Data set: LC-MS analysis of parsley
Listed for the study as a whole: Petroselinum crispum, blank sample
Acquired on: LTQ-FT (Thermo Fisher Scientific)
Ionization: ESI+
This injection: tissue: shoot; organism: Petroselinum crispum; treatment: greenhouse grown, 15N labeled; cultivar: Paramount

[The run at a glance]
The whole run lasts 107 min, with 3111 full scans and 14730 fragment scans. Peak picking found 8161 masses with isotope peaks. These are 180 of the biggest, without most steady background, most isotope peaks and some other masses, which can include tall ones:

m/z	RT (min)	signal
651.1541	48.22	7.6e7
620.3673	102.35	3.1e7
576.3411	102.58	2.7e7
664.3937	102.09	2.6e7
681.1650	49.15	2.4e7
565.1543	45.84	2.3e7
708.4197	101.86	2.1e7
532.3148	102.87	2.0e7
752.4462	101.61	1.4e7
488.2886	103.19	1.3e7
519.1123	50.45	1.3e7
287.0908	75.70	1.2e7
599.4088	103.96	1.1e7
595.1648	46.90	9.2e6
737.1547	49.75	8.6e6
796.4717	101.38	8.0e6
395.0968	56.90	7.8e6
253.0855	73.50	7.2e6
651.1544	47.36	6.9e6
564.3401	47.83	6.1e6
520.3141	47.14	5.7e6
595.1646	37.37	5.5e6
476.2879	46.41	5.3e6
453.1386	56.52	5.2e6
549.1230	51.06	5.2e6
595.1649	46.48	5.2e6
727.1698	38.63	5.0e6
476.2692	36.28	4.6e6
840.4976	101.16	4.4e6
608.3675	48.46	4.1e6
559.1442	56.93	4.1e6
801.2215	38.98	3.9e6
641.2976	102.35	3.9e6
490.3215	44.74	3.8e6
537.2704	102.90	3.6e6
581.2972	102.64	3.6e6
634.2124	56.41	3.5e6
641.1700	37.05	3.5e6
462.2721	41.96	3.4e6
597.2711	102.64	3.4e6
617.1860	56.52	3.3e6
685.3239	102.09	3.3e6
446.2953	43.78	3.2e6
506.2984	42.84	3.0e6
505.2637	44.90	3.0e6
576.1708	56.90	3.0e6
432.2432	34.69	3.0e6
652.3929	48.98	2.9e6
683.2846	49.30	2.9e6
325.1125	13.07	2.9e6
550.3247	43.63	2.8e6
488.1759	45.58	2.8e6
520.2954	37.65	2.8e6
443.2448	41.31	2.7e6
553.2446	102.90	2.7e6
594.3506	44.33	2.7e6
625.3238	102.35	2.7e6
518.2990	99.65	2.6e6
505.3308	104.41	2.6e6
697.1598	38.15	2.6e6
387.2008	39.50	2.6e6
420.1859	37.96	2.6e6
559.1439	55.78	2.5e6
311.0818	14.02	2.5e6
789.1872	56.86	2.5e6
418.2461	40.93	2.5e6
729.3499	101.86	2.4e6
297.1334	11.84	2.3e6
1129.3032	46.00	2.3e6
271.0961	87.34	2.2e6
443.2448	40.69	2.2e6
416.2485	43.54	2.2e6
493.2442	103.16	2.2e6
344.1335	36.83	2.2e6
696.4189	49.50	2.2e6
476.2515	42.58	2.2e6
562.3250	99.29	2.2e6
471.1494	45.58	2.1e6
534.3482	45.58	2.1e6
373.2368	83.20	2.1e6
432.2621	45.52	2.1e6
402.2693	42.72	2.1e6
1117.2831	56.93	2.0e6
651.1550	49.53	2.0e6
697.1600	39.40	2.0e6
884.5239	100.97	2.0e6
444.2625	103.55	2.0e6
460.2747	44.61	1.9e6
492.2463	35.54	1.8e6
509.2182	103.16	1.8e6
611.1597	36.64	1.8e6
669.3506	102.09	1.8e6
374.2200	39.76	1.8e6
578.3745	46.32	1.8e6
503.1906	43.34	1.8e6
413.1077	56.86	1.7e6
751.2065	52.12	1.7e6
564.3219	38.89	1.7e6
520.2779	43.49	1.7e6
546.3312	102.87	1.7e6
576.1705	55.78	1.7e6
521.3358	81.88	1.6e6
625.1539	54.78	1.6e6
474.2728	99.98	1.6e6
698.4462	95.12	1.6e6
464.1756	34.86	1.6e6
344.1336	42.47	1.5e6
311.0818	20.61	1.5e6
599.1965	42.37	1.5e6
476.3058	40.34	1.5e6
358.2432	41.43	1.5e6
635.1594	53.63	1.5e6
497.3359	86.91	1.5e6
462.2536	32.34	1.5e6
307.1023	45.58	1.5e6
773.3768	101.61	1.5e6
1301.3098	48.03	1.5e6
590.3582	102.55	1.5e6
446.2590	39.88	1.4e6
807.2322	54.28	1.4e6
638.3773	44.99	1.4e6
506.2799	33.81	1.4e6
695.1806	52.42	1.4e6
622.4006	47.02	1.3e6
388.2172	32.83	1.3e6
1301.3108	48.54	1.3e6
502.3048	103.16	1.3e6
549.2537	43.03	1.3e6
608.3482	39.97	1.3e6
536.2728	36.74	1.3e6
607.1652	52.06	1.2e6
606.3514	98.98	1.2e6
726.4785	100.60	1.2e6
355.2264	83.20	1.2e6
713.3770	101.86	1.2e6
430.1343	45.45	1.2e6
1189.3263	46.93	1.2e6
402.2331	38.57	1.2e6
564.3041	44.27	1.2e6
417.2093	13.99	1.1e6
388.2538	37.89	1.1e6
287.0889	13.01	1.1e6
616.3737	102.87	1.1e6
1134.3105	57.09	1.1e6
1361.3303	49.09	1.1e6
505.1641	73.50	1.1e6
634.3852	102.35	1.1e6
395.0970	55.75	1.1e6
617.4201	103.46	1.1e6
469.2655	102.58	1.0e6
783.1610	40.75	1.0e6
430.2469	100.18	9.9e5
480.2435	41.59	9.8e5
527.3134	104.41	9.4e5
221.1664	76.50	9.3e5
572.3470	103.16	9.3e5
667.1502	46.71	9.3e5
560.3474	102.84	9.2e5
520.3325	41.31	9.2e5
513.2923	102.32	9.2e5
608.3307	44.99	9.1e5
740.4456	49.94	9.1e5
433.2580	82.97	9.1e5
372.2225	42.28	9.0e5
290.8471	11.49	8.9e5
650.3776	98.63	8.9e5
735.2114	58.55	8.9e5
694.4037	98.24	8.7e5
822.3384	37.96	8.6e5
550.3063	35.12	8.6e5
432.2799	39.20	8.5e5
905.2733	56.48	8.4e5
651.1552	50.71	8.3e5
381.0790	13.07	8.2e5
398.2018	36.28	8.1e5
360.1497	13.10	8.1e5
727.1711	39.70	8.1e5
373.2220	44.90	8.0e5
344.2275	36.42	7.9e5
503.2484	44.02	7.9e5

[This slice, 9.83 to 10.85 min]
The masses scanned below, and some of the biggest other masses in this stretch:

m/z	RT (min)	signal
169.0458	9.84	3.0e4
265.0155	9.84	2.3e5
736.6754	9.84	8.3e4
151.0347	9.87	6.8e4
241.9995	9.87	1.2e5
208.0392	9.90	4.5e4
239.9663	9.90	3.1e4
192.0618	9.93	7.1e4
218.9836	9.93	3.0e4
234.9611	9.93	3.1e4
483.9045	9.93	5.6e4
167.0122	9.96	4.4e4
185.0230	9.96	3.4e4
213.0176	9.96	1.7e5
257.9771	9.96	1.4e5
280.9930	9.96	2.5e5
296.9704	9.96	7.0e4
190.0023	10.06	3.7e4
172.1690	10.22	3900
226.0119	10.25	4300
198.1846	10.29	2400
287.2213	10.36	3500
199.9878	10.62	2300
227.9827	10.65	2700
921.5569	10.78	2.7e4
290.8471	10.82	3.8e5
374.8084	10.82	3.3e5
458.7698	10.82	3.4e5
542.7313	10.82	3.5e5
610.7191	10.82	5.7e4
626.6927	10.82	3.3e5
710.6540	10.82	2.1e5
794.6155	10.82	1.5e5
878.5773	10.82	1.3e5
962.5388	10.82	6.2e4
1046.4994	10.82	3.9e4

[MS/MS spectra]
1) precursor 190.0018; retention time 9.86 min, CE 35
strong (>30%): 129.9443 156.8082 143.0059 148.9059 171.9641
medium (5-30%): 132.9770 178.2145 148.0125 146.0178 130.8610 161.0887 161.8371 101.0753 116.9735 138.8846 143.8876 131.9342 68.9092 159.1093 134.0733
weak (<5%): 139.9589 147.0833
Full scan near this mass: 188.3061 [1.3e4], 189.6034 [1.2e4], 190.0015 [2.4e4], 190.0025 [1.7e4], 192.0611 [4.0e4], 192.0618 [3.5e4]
Likely inorganic or metal-containing ion. Confidence 0.65. The spectrum may be mixed.

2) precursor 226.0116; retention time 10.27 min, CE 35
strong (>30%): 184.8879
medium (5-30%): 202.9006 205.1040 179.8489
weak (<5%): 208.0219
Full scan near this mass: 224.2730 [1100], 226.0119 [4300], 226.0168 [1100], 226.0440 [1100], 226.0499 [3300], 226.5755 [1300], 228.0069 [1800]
Likely inorganic or metal-containing ion. Confidence 0.65. The spectrum may be mixed.

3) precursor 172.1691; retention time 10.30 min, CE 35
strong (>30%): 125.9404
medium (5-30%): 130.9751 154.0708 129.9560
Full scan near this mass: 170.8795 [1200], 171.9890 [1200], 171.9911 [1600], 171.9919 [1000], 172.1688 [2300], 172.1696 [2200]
Best ion formula, uncertain: C10H22NO+. A better scan would help confirm this. Some main peaks are unassigned, so the spectrum may be mixed. The spectrum may be mixed.

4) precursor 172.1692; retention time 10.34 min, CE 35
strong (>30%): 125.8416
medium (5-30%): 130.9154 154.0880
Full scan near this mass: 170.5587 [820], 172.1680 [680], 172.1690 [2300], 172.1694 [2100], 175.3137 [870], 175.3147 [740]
Best ion formula, uncertain: C10H22NO+. Some main peaks are unassigned, so the spectrum may be mixed. The spectrum may be mixed.

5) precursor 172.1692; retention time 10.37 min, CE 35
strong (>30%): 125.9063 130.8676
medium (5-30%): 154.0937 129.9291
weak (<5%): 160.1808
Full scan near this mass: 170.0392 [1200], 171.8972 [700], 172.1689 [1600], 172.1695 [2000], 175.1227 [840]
Best ion formula, uncertain: C10H22NO+. Some main peaks are unassigned, so the spectrum may be mixed. The spectrum may be mixed.

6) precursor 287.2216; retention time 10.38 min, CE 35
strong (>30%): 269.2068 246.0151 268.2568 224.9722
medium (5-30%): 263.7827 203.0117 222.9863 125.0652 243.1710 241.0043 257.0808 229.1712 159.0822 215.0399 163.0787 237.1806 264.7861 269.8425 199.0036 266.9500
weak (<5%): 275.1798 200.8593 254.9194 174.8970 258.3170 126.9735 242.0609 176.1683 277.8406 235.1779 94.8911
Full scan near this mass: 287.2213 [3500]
Best ion formula, uncertain: C16H31O4+. Some main peaks are unassigned, so the spectrum may be mixed.

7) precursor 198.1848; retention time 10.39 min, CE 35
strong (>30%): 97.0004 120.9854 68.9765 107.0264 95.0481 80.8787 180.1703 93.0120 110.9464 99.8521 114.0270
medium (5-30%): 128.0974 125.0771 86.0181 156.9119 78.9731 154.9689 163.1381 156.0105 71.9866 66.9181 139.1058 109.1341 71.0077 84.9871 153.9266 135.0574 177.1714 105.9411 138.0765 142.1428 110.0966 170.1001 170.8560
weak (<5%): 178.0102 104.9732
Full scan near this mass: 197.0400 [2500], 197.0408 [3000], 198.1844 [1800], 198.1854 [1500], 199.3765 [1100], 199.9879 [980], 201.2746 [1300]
Best ion formula, uncertain: C12H24NO+. A better scan would help confirm this. Some main peaks are unassigned, so the spectrum may be mixed.

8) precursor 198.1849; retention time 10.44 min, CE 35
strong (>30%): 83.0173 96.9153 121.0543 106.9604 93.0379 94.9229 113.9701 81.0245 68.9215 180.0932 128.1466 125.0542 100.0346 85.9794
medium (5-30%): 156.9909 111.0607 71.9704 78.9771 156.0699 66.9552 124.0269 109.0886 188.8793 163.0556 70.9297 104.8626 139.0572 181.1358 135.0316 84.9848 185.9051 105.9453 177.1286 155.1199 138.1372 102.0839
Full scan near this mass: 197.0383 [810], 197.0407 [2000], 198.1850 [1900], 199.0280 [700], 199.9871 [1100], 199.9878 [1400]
Best ion formula, uncertain: C12H24NO+. Some main peaks are unassigned, so the spectrum may be mixed.

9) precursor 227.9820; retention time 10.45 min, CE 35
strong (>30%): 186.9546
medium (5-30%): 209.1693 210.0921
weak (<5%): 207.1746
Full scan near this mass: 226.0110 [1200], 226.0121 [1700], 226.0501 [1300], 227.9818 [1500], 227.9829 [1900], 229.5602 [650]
Likely inorganic or metal-containing ion. A better scan would help confirm this. Confidence 0.78.

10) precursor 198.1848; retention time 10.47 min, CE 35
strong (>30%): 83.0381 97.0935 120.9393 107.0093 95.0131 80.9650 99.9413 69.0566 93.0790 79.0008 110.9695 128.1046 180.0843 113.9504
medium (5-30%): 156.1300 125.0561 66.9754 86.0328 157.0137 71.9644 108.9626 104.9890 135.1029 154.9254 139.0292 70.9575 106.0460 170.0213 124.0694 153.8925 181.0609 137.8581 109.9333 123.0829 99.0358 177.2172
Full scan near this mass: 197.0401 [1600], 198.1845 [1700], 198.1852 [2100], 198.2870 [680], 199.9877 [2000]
Best ion formula, uncertain: C12H24NO+. Some main peaks are unassigned, so the spectrum may be mixed. The spectrum may be mixed.

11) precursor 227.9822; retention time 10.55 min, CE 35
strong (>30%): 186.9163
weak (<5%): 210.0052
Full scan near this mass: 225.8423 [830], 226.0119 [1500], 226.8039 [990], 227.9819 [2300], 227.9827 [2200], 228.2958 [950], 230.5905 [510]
Likely inorganic or metal-containing ion. A better scan would help confirm this. Confidence 0.78. The spectrum may be mixed.

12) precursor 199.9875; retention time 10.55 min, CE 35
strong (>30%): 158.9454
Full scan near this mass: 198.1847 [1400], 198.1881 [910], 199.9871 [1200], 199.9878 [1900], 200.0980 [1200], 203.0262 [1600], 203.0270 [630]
Likely inorganic or metal-containing ion. Confidence 0.80. The spectrum may be mixed.

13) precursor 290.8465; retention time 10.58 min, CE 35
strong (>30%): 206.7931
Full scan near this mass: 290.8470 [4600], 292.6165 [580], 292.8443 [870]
Likely inorganic or metal-containing ion. A better scan would help confirm this. Confidence 0.78.

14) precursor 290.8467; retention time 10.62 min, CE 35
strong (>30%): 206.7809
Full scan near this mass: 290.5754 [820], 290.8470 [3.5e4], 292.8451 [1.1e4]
Likely inorganic or metal-containing ion. A better scan would help confirm this. Confidence 0.78.

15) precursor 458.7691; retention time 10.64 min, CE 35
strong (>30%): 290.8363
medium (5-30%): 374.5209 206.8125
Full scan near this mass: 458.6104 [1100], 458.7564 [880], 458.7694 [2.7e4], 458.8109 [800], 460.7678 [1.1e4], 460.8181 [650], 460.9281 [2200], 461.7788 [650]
Likely inorganic or metal-containing ion. A better scan would help confirm this. Confidence 0.78.

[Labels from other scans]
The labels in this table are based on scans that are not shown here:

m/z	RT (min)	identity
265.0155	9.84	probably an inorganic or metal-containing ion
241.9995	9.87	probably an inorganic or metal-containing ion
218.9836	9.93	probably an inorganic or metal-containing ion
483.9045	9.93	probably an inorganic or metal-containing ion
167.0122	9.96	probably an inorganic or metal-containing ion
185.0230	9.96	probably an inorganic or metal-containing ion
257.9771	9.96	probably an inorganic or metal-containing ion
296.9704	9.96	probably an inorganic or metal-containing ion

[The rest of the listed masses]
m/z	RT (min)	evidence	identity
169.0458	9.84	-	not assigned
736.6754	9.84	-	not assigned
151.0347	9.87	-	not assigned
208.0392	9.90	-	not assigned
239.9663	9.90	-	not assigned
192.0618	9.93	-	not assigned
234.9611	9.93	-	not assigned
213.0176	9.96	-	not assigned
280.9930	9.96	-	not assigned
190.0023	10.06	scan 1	probably an inorganic or metal-containing ion
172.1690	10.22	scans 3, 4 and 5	tentatively C10H22NO+ (the spectrum may be mixed)
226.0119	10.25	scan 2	probably an inorganic or metal-containing ion
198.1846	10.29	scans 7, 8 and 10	tentatively C12H24NO+ (the spectrum may be mixed)
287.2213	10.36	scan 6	tentatively C16H31O4+ (the spectrum may be mixed)
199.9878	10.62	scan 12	probably an inorganic or metal-containing ion
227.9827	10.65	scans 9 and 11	probably an inorganic or metal-containing ion
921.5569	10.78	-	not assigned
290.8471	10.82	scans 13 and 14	probably an inorganic or metal-containing ion
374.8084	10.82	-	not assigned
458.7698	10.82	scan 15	probably an inorganic or metal-containing ion
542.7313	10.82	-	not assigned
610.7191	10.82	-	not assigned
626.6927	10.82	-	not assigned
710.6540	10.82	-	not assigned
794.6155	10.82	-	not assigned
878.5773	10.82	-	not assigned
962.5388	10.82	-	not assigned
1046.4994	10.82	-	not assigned